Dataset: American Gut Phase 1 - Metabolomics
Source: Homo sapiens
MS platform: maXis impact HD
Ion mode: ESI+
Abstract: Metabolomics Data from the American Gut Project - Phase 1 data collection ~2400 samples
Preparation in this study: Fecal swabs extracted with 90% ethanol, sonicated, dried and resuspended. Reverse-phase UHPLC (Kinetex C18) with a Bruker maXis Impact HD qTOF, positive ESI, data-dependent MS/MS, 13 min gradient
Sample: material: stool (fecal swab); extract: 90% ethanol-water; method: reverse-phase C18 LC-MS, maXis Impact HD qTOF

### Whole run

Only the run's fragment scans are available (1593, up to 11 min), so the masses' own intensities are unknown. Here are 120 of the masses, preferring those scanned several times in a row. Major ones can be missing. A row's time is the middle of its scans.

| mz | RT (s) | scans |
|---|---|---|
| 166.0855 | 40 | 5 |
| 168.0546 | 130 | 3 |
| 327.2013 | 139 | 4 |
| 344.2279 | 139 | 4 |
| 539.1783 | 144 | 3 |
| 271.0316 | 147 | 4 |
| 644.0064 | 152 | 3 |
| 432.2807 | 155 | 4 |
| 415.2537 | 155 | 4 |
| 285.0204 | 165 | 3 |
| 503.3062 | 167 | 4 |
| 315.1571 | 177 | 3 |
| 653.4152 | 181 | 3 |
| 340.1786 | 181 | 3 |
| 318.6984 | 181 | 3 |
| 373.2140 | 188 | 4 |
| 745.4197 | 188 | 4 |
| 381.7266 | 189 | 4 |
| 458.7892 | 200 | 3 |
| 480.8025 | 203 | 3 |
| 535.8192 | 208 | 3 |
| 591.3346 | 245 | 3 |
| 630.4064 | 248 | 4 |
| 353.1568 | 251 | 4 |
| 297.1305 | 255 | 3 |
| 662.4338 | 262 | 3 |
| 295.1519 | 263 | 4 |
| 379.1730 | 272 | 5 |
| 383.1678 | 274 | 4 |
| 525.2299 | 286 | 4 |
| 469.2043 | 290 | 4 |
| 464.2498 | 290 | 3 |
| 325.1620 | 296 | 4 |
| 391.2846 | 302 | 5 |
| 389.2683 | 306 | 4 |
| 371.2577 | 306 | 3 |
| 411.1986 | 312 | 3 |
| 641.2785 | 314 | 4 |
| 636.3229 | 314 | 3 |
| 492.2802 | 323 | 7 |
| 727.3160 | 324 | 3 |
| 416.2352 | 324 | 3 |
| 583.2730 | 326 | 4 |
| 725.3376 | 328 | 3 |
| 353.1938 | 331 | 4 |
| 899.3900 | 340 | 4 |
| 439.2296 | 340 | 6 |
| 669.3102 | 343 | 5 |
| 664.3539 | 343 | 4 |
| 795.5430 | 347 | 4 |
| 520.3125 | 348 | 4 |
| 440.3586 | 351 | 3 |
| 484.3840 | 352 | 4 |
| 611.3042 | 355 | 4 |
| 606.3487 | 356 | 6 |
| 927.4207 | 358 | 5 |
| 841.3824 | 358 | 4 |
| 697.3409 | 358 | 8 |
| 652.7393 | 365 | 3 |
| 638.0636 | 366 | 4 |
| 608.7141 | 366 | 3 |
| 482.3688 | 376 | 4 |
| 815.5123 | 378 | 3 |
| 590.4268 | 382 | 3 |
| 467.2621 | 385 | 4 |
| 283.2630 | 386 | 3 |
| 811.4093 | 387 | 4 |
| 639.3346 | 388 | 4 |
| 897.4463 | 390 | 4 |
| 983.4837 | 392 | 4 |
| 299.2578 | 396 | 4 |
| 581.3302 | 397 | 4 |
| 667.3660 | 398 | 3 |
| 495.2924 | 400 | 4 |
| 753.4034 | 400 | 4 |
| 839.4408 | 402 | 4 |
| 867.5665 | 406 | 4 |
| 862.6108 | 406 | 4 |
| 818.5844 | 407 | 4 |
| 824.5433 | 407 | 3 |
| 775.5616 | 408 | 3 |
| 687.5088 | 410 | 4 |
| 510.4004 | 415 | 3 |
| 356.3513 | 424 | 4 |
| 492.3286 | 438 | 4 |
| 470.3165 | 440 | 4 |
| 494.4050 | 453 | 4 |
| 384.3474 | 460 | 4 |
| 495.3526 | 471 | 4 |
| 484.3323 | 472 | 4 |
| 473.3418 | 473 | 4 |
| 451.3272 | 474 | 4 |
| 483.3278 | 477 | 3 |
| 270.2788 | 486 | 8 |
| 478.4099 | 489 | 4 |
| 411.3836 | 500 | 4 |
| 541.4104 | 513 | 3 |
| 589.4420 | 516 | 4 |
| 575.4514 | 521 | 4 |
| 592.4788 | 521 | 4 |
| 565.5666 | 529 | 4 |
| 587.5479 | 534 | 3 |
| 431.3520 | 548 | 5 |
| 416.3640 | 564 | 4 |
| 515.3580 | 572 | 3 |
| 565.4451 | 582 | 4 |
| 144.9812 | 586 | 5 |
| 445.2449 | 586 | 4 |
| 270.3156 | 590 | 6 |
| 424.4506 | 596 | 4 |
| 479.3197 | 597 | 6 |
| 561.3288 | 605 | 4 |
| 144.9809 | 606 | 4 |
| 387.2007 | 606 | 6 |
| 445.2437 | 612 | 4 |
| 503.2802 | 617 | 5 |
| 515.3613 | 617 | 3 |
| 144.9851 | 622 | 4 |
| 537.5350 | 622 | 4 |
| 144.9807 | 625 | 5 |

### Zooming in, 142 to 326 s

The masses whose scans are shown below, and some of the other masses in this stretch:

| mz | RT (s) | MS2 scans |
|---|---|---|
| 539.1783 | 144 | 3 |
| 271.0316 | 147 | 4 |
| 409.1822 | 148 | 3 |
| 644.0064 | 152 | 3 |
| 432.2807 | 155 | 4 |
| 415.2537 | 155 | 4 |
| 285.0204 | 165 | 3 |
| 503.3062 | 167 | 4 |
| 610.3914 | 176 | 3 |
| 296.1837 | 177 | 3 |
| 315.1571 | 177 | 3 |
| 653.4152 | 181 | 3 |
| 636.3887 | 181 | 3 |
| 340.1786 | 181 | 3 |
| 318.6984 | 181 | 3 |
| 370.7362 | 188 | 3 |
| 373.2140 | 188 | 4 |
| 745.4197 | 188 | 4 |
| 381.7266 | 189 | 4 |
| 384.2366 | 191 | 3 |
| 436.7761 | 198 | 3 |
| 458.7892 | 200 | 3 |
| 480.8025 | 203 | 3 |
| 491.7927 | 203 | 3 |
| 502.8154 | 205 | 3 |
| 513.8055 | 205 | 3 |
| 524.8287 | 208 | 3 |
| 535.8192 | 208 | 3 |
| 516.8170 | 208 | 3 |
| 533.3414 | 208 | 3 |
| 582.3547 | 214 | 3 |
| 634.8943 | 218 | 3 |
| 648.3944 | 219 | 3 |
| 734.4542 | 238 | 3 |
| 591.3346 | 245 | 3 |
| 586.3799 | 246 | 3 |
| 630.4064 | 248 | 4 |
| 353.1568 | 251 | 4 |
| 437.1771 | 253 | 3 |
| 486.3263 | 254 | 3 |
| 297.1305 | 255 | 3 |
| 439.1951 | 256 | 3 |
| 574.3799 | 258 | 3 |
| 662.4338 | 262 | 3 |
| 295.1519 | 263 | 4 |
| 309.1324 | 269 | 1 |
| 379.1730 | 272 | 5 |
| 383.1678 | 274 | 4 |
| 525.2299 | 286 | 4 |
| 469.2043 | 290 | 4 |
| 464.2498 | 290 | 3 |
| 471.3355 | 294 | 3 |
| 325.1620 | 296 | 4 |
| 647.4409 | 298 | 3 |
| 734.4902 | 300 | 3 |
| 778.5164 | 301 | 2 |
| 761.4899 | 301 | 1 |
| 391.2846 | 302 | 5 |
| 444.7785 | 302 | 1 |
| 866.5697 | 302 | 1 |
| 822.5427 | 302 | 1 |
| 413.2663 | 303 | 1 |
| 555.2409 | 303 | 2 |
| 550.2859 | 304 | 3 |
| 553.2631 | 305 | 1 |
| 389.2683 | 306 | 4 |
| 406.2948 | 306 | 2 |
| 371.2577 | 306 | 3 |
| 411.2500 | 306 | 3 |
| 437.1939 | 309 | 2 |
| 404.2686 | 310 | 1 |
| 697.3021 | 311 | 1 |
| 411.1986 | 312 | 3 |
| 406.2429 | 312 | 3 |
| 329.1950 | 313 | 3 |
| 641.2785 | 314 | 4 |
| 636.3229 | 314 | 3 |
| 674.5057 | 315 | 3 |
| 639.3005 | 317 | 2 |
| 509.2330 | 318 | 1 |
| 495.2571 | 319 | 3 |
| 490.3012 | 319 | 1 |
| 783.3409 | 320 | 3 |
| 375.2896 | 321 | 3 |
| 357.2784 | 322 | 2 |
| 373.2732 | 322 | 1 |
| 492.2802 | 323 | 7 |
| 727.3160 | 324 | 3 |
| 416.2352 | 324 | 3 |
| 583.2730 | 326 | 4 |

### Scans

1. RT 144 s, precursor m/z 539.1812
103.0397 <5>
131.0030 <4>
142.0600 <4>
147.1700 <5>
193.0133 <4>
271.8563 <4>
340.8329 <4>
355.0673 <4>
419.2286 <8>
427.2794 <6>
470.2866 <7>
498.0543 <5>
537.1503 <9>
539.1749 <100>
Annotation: By mass alone: 142.0600 C5H8N3O2+, 103.0397 C4H7O3+. No confident formula. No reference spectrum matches.

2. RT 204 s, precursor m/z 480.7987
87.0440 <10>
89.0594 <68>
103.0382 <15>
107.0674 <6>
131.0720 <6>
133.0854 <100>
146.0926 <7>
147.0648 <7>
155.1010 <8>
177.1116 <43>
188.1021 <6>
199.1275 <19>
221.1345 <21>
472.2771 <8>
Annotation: By mass alone: 103.0382 C4H7O3+, 89.0594 C4H9O2+, 87.0440 C4H7O2+. Commonly read as 89.0594 (polyethylene glycol unit), though other structures fit. No confident formula. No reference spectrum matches.

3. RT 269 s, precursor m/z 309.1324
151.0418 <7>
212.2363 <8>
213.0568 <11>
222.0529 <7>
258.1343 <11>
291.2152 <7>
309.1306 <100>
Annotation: Ion formula probably C14H22NaO6+. This scan alone may not settle the call.

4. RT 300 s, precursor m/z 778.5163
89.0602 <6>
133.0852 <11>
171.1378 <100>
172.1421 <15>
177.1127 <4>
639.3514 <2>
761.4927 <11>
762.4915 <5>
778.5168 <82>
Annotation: Likely CCCCCCCC(=O)OCCOCCOCCOCCOCCOCCOCCOCCOCCOCCOCCOCCOCCOCCO (C36H72O16, [M+NH4]+). Class: Fatty Acyls.
Chance of each structure for C36H72O16 [M+NH4]+:
CCCCCCCC(=O)OCCOCCOCCOCCOCCOCCOCCOCCOCCOCCOCCOCCOCCOCCO: 0.72
CCCCC(CC)C(=O)OCCOCCOCCOCCOCCOCCOCCOCCOCCOCCOCCOCCOCCOCCO: 0.04
none of these: 0.24
Peaks:
778.5168: C36H76NO16+ precursor
171.1378: C10H19O2+ (piece *CCOC(=O)CCCCCCC)
89.0602: C4H9O2+ (piece *CCOCCO)

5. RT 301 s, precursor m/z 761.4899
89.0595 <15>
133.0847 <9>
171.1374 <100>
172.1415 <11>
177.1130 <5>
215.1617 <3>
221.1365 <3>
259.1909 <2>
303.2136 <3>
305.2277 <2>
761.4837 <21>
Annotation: Comes out with scan 4, and the two masses fit one molecule, C36H72O16, as [M+NH4]+ there and [M+H]+ here. That would make the ion C36H73O16+.
Chance of each structure for C36H72O16 [M+H]+:
CCCCC(CC)C(=O)OCCOCCOCCOCCOCCOCCOCCOCCOCCOCCOCCOCCOCCOCCO: 0.11
CCCCCCCC(=O)OCCOCCOCCOCCOCCOCCOCCOCCOCCOCCOCCOCCOCCOCCO: 0.08
none of these: 0.81
Peaks:
761.4837: C36H73O16+ precursor
171.1374: C10H19O2+
89.0595: C4H9O2+

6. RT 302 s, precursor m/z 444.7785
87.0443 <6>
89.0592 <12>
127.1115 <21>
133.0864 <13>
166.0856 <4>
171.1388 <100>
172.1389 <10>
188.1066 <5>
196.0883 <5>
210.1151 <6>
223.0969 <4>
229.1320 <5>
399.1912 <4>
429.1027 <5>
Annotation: By mass alone: 89.0592 C4H9O2+, 87.0443 C4H7O2+. No confident formula. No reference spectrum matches.

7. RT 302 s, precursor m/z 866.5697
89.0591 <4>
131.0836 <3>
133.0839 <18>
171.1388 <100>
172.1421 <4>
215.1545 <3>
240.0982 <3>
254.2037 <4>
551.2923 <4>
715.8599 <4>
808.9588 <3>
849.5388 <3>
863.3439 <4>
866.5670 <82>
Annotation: Ion formula probably C40H84NO18+. This scan alone may not settle the call.

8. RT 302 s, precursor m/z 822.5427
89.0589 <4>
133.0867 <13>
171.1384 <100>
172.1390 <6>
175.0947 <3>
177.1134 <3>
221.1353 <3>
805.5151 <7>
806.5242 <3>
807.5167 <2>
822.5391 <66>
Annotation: Likely CCCCCCCC(=O)OCCOCCOCCOCCOCCOCCOCCOCCOCCOCCOCCOCCOCCOCCOCCO (C38H76O17, [M+NH4]+).
Chance of each structure for C38H76O17 [M+NH4]+:
CCCCCCCC(=O)OCCOCCOCCOCCOCCOCCOCCOCCOCCOCCOCCOCCOCCOCCOCCO: 0.71
CCCCC(CC)C(=O)OCCOCCOCCOCCOCCOCCOCCOCCOCCOCCOCCOCCOCCOCCOCCO: 0.04
none of these: 0.25
Peaks:
822.5391: C38H80NO17+ precursor
805.5151: C38H77O17+ loss of NH3
171.1384: C10H19O2+ (piece *CCOC(=O)CCCCCCC)
89.0589: C4H9O2+ (piece *CCOCCO)

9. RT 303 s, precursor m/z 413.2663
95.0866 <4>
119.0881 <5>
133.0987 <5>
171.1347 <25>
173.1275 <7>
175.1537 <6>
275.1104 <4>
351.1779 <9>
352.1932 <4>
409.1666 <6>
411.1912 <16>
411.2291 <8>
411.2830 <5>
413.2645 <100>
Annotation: Ion formula probably C24H38NaO4+. This scan alone may not settle the call.

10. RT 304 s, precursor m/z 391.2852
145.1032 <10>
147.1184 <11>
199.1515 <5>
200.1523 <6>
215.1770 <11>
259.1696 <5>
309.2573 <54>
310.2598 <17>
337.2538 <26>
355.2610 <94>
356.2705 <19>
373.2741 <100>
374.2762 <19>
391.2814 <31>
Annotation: [M+H]+ of C24H38O4. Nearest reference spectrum 12-Ketolithocholic acid, CC(CCC(=O)O)C1CCC2C3CCC4CC(O)CCC4(C)C3CC(=O)C12C; the fit is partial, so an isomer is as likely.
Peaks:
391.2814: C24H39O4+ precursor
373.2741: C24H37O3+ loss of H2O
356.2705: C24H36O2+•
355.2610: C24H35O2+ loss of 2 H2O
337.2538: C24H33O+ loss of 3 H2O
309.2573: C23H33+
259.1696: C17H23O2+

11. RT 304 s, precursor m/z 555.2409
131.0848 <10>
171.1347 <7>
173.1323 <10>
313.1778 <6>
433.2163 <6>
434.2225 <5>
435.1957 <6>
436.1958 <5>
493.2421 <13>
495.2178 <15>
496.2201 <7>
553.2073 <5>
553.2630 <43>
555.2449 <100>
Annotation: Mass differences fit C2H4O2 to 495.2178. By mass alone: 173.1323 C13H17+, 131.0848 C10H11+. No confident formula. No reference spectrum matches.

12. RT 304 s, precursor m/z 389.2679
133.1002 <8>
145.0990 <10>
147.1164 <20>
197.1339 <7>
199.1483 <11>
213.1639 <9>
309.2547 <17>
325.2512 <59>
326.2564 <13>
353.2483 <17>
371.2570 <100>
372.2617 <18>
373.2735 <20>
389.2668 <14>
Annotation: [M+H]+ of C24H36O4; a weak lead is 3,12-Diketocholanic acid, CC(CCC(=O)O)C1CCC2C3CCC4CC(=O)CCC4(C)C3CC(=O)C12C or something close to it. Class: Steroids and steroid derivatives.
Chance of each structure for C24H36O4 [M+H]+:
3,12-Diketocholanic acid, CC(CCC(=O)O)C1CCC2C3CCC4CC(=O)CCC4(C)C3CC(=O)C12C: 0.32
7,12-Dioxo-5beta-cholan-24-oic acid, CC(CCC(=O)O)C1CCC2C3C(=O)CC4CCCCC4(C)C3CC(=O)C12C: 0.05
none of these: 0.63
Peaks:
389.2668: C24H37O4+ precursor
371.2570: C24H35O3+ loss of H2O
353.2483: C24H33O2+ loss of 2 H2O
325.2512: C23H33O+ loss of CH2O2 + H2O
213.1639: C16H21+
199.1483: C15H19+
147.1164: C11H15+

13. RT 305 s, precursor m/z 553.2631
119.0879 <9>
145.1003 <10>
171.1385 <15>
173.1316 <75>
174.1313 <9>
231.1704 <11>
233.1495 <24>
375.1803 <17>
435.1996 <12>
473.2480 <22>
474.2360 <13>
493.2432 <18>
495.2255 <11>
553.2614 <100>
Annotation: Ion formula probably C26H42NaO11+.
Peaks:
553.2614: C26H42NaO11+ precursor
493.2432: C26H37O9+
473.2480: C25H38NaO7+ loss of CH4O4
233.1495: C13H22NaO2+
231.1704: C14H24NaO+
173.1316: C13H17+
171.1385: C10H19O2+
145.1003: C11H13+

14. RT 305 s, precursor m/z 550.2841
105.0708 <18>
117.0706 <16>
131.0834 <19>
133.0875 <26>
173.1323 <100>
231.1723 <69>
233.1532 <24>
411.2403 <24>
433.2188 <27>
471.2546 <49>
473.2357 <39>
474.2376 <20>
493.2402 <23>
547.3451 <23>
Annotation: Ion formula probably C25H44NO12+. This scan alone may not settle the call.

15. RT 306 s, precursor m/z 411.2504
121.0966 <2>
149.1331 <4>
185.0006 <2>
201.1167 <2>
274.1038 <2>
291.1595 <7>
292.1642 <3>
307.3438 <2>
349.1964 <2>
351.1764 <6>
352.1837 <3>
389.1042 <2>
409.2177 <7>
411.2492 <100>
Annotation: Comes out with scan 12, and together they fit one molecule, C24H36O4, as [M+H]+ there and [M+Na]+ here. The ion is then C24H36NaO4+.

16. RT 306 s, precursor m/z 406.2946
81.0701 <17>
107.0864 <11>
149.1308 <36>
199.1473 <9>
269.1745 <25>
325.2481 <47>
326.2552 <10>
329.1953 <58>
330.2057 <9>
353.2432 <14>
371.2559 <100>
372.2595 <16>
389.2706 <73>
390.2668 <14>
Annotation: Comes out with scan 12, and together they fit one molecule, C24H36O4, as [M+H]+ there and [M+NH4]+ here. So this ion is probably C24H40NO4+.

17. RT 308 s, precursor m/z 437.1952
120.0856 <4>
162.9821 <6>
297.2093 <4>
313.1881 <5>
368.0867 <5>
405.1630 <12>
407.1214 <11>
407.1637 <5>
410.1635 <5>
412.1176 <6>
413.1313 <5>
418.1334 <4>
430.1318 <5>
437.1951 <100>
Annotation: Ion formula probably C24H30NaO6+. This scan alone may not settle the call.

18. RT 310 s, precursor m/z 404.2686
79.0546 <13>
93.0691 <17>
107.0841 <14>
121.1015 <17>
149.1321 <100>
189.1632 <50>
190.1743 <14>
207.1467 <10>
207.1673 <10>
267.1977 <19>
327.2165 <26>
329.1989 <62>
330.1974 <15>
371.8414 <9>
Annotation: Ion formula probably C26H34N3O+.
Chance of each structure for C26H33N3O [M+H]+:
2-(1-adamantylmethyl)-5-pentylpyrazolo[4,3-c]quinolin-3-one, CCCCCn1cc2c(=O)n(CC34CC5CC(CC(C5)C3)C4)nc-2c2ccccc21: 0.13
none of these: 0.87
Peaks:
329.1989: C23H25N2+ loss of C3H9NO
267.1977: C19H25N+•
189.1632: C14H21+
149.1321: C11H17+
121.1015: C9H13+
93.0691: C7H9+
79.0546: C6H7+

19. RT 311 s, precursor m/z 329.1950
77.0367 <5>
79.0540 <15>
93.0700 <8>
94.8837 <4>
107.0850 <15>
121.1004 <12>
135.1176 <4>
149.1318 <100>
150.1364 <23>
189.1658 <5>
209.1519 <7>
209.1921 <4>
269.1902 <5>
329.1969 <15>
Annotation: C17H29O6+; most likely C17H28O6 as [M+H]+. No structure assigned. This scan alone may not settle the call.
Peaks:
329.1969: C17H29O6+ precursor
149.1318: C11H17+
121.1004: C9H13+
107.0850: C8H11+
93.0700: C7H9+
79.0540: C6H7+

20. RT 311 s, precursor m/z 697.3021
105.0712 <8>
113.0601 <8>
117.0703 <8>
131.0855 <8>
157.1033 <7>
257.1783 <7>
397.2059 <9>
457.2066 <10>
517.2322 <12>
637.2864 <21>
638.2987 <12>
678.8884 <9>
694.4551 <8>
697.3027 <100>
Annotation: Ion formula probably C32H50NaO15+. This scan alone may not settle the call.

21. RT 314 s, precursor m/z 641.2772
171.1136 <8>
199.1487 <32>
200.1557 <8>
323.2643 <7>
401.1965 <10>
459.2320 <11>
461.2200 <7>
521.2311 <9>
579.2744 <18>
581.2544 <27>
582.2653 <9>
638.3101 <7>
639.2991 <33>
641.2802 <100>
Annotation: Ion formula probably C29H46NaO14+. This scan alone may not settle the call.
Peaks:
641.2802: C29H46NaO14+ precursor
581.2544: C27H42NaO12+ loss of C2H4O2
579.2744: C28H44NaO11+ loss of CH2O3
461.2200: C18H37O13+
459.2320: C24H36NaO7+
200.1557: C15H20+•
199.1487: C15H19+

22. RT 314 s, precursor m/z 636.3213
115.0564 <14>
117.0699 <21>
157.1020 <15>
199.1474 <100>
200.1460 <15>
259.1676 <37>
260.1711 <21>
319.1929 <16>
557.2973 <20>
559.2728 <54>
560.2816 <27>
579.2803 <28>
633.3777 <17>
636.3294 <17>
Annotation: Ion formula probably C29H50NO14+. This ion alone may not settle the call.
Peaks:
560.2816: C27H44O12+•
559.2728: C27H43O12+ loss of C2H7NO2
557.2973: C28H45O11+ loss of CH5NO3
319.1929: C22H25NO+•
259.1676: C17H23O2+
199.1474: C15H19+
117.0699: C9H9+

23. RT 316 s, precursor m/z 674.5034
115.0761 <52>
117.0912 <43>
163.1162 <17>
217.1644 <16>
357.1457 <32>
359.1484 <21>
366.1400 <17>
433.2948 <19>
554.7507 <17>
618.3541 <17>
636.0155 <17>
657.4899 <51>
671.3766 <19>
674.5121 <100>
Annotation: By mass alone: 117.0912 C6H13O2+, 115.0761 C6H11O2+. No confident formula. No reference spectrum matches.

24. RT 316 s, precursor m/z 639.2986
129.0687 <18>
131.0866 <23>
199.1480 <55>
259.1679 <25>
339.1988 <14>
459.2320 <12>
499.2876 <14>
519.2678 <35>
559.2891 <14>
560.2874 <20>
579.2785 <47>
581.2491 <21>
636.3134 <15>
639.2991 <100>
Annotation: Ion formula probably C30H48NaO13+. This scan alone may not settle the call.
Peaks:
639.2991: C30H48NaO13+ precursor
559.2891: C29H44NaO9+ loss of CH4O4
459.2320: C24H36NaO7+
339.1988: C15H31O8+
199.1480: C15H19+
129.0687: C10H9+

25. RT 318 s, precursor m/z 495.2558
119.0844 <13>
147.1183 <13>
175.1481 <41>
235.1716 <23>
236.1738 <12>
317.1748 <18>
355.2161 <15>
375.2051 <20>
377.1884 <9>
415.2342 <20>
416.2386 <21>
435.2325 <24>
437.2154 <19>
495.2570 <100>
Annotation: Ion formula probably C24H40NaO9+. This scan alone may not settle the call.

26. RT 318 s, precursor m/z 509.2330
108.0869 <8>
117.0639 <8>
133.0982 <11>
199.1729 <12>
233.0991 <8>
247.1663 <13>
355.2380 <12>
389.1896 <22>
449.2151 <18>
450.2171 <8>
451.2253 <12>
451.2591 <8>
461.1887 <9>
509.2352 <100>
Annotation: Ion formula probably C24H38NaO10+. This scan alone may not settle the call.

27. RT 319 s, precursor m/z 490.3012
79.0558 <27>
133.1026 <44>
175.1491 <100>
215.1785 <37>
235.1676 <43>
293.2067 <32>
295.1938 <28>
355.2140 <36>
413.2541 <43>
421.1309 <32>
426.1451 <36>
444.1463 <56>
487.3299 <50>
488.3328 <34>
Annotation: Ion formula probably C24H44NO9+. This scan alone may not settle the call.

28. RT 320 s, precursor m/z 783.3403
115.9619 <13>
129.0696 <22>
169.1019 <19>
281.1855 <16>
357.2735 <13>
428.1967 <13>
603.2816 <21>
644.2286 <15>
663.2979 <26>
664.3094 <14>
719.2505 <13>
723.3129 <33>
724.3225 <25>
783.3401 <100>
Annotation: Ion formula probably C36H56NaO17+.
Peaks:
783.3401: C36H56NaO17+ precursor
724.3225: C34H53NaO15+•
357.2735: C22H38NaO2+
281.1855: C18H26NaO+
169.1019: C13H13+
129.0696: C10H9+

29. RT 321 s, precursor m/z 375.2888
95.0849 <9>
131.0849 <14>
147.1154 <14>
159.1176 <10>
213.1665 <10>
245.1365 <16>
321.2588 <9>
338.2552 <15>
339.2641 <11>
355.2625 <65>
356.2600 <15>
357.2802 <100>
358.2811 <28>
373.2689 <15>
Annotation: Composition C24H39O3+; not identified further.

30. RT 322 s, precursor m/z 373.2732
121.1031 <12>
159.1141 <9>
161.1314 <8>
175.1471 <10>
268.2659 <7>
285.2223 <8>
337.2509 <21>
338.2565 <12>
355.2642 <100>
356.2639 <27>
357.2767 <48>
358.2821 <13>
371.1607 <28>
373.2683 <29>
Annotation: Composition C24H37O3+; not identified further.

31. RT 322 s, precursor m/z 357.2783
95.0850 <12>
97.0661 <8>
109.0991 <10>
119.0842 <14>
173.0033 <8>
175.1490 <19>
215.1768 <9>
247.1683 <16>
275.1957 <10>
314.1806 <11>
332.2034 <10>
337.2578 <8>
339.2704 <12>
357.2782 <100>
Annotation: Ion formula probably C24H37O2+.

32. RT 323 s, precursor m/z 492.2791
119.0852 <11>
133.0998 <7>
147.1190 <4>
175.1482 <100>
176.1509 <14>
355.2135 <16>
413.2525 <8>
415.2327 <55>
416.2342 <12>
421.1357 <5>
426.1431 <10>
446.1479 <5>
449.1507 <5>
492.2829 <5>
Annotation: C23H42NO10+; most likely C23H38O10 as [M+NH4]+. No structure assigned.
Chance of each structure for C23H38O10 [M+NH4]+:
(4,6,7,9-tetraacetyloxy-5-propyldecan-2-yl) acetate, CCCC(C(CC(C)OC(C)=O)OC(C)=O)C(OC(C)=O)C(CC(C)OC(C)=O)OC(C)=O: 0.09
CCCC(CC(CC(CC(CC(C)OC(C)=O)OC(C)=O)OC(C)=O)OC(C)=O)OC(C)=O (in silico): 0.05
none of these: 0.86
Peaks:
492.2829: C23H42NO10+ precursor
415.2327: C21H35O8+ loss of C2H7NO2
413.2525: C22H37O7+ loss of CH5NO3
355.2135: C22H29NO3+•
175.1482: C13H19+
119.0852: C9H11+

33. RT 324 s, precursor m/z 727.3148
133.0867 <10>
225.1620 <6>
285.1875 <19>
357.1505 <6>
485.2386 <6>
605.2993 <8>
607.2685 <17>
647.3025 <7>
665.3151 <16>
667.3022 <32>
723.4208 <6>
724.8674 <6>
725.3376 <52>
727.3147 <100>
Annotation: Ion formula probably C33H52NaO16+. This scan alone may not settle the call.

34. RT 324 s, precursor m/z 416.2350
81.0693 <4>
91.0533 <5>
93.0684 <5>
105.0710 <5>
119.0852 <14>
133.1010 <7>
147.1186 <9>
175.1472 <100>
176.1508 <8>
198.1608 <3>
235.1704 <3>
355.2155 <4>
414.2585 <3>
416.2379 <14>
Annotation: Tentatively Cc1cc(C(C)(C)C)cc(C)c1CN1CCN(c2ccc(S(N)(=O)=O)cc2)CC1 (C23H33N3O2S, [M+H]+).
Chance of each structure for C23H33N3O2S [M+H]+:
Cc1cc(C(C)(C)C)cc(C)c1CN1CCN(c2ccc(S(N)(=O)=O)cc2)CC1: 0.51
none of these: 0.49
Peaks:
416.2379: C23H34N3O2S+ precursor
175.1472: C13H19+
119.0852: C9H11+
91.0533: C7H7+

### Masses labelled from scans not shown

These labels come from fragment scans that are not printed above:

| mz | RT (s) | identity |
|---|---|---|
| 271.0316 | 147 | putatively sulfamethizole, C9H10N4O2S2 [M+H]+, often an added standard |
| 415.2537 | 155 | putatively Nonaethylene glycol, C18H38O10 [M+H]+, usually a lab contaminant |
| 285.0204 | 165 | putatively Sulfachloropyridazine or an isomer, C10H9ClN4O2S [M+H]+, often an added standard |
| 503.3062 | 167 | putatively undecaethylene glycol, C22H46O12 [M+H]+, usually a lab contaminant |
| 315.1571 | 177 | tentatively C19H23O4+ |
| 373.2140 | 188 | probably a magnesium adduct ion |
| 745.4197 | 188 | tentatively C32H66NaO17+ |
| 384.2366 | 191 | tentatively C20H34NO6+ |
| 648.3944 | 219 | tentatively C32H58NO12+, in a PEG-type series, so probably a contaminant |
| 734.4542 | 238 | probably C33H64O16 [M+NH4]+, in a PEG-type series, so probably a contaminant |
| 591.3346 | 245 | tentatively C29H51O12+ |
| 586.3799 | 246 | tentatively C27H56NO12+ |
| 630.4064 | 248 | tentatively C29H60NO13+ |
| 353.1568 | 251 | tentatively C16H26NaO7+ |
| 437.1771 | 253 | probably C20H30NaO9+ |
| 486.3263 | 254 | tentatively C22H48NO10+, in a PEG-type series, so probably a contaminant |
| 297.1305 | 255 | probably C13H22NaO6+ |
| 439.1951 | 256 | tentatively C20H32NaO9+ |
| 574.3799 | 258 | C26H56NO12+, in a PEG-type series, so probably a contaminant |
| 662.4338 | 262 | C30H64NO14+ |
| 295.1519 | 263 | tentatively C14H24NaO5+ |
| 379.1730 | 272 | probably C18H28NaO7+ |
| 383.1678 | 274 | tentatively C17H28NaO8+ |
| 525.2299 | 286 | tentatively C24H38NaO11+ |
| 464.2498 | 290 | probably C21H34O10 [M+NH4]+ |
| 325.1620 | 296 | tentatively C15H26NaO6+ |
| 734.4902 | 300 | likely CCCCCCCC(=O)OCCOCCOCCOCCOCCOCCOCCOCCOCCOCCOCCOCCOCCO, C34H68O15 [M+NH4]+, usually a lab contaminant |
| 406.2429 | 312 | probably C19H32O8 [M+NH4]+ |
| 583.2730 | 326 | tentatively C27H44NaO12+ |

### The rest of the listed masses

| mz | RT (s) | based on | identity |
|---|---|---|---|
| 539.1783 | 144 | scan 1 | unlabelled |
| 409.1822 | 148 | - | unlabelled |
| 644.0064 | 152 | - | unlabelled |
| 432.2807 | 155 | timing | probably [M+NH4]+ of the molecule that gives 415.2537 (putatively Nonaethylene glycol), usually a lab contaminant |
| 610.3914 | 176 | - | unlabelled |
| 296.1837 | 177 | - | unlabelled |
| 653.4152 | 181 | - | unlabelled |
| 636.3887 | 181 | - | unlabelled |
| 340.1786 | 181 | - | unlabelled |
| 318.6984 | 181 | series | likely a PEG-type polymer or detergent, in a series 44.026 Da apart in neutral mass |
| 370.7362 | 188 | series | likely a PEG-type polymer or detergent, in a series 44.026 Da apart in neutral mass |
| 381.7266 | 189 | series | likely a PEG-type polymer or detergent, in a series 44.026 Da apart in neutral mass |
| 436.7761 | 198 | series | likely a PEG-type polymer or detergent, in a series 44.026 Da apart in neutral mass |
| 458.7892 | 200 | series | likely a PEG-type polymer or detergent, in a series 44.026 Da apart in neutral mass |
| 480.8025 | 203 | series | likely a PEG-type polymer or detergent, in a series 44.026 Da apart in neutral mass |
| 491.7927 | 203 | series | likely a PEG-type polymer or detergent, in a series 44.026 Da apart in neutral mass |
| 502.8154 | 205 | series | likely a PEG-type polymer or detergent, in a series 44.026 Da apart in neutral mass |
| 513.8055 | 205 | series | likely a PEG-type polymer or detergent, in a series 44.026 Da apart in neutral mass |
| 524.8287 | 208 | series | likely a PEG-type polymer or detergent, in a series 44.026 Da apart in neutral mass |
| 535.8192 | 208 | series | likely a PEG-type polymer or detergent, in a series 44.026 Da apart in neutral mass |
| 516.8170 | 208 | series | likely a PEG-type polymer or detergent, in a series 44.026 Da apart in neutral mass |
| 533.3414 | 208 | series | likely a PEG-type polymer or detergent, in a series 44.026 Da apart in neutral mass |
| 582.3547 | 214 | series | likely a PEG-type polymer or detergent, in a series 44.026 Da apart in neutral mass |
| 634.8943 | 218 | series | likely a PEG-type polymer or detergent, in a series 44.026 Da apart in neutral mass |
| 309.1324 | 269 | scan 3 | tentatively C14H22NaO6+ |
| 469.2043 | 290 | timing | probably [M+Na]+ of the molecule that gives 464.2498 (C21H34O10) |
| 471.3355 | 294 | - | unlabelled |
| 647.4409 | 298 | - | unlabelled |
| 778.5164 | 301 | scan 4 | likely CCCCCCCC(=O)OCCOCCOCCOCCOCCOCCOCCOCCOCCOCCOCCOCCOCCOCCO, C36H72O16 [M+NH4]+, usually a lab contaminant |
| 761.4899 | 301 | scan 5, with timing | probably [M+H]+ of the molecule that gives 778.5164 (C36H72O16), usually a lab contaminant |
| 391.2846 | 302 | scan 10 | tentatively 12-Ketolithocholic acid or an isomer, C24H38O4 [M+H]+ |
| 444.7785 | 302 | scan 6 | unlabelled |
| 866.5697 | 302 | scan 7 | tentatively C40H84NO18+, in a PEG-type series, so probably a contaminant |
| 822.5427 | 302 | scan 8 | likely CCCCCCCC(=O)OCCOCCOCCOCCOCCOCCOCCOCCOCCOCCOCCOCCOCCOCCOCCO, C38H76O17 [M+NH4]+, usually a lab contaminant |
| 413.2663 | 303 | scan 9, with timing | probably [M+Na]+ of the molecule that gives 391.2846 (tentatively 12-Ketolithocholic acid or an isomer) |
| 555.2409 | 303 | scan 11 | unlabelled |
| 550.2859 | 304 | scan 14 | tentatively C25H44NO12+ |
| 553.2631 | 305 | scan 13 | tentatively C26H42NaO11+ |
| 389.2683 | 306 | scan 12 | tentatively 3,12-Diketocholanic acid or an isomer, C24H36O4 [M+H]+ |
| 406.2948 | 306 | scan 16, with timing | probably [M+NH4]+ of the molecule that gives 389.2683 (tentatively 3,12-Diketocholanic acid or an isomer) |
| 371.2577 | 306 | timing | probably [M+H-H2O]+ of the molecule that gives 389.2683 (tentatively 3,12-Diketocholanic acid or an isomer) |
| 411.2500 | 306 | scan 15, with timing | probably [M+Na]+ of the molecule that gives 389.2683 (tentatively 3,12-Diketocholanic acid or an isomer) |
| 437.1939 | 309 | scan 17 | tentatively C24H30NaO6+ |
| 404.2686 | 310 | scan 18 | tentatively C26H34N3O+ |
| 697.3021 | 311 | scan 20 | tentatively C32H50NaO15+ |
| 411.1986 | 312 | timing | probably [M+Na]+ of the molecule that gives 406.2429 (C19H32O8) |
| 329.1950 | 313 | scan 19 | probably C17H28O6 [M+H]+ |
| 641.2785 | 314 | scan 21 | tentatively C29H46NaO14+ |
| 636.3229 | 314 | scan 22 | tentatively C29H50NO14+ |
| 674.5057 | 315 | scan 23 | unlabelled |
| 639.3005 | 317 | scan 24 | tentatively C30H48NaO13+ |
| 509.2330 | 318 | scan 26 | tentatively C24H38NaO10+ |
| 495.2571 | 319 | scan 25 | tentatively C24H40NaO9+ |
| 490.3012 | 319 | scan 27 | tentatively C24H44NO9+ |
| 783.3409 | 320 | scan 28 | tentatively C36H56NaO17+ |
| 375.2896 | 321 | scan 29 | probably C24H39O3+ |
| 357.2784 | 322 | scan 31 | tentatively C24H37O2+ |
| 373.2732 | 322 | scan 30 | probably C24H37O3+ |
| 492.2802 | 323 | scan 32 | probably C23H38O10 [M+NH4]+ |
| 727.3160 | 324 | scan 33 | tentatively C33H52NaO16+ |
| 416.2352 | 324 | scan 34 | tentatively Cc1cc(C(C)(C)C)cc(C)c1CN1CCN(c2ccc(S(N)(=O)=O)cc2)CC1, C23H33N3O2S [M+H]+ |

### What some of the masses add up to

- At 155 s, 2 masses probably come from one molecule, putatively Nonaethylene glycol (C18H38O10), usually a lab contaminant: 415.2537 [M+H]+ and 432.2807 [M+NH4]+.
- At 290 s, 2 masses probably come from one molecule, C21H34O10: 464.2498 [M+NH4]+ and 469.2043 [M+Na]+.
- At 301 s, 2 masses probably come from one molecule, likely CCCCCCCC(=O)OCCOCCOCCOCCOCCOCCOCCOCCOCCOCCOCCOCCOCCOCCO (C36H72O16), usually a lab contaminant: 778.5164 [M+NH4]+ and 761.4899 [M+H]+.
- At 302 s, 2 masses probably come from one molecule, tentatively 12-Ketolithocholic acid or an isomer (C24H38O4): 391.2846 [M+H]+ and 413.2663 [M+Na]+.
- At 306 s, 4 masses probably come from one molecule, tentatively 3,12-Diketocholanic acid or an isomer (C24H36O4): 389.2683 [M+H]+, 411.2500 [M+Na]+, 406.2948 [M+NH4]+ and 371.2577 [M+H-H2O]+.
- At 312 s, 2 masses probably come from one molecule, C19H32O8: 406.2429 [M+NH4]+ and 411.1986 [M+Na]+.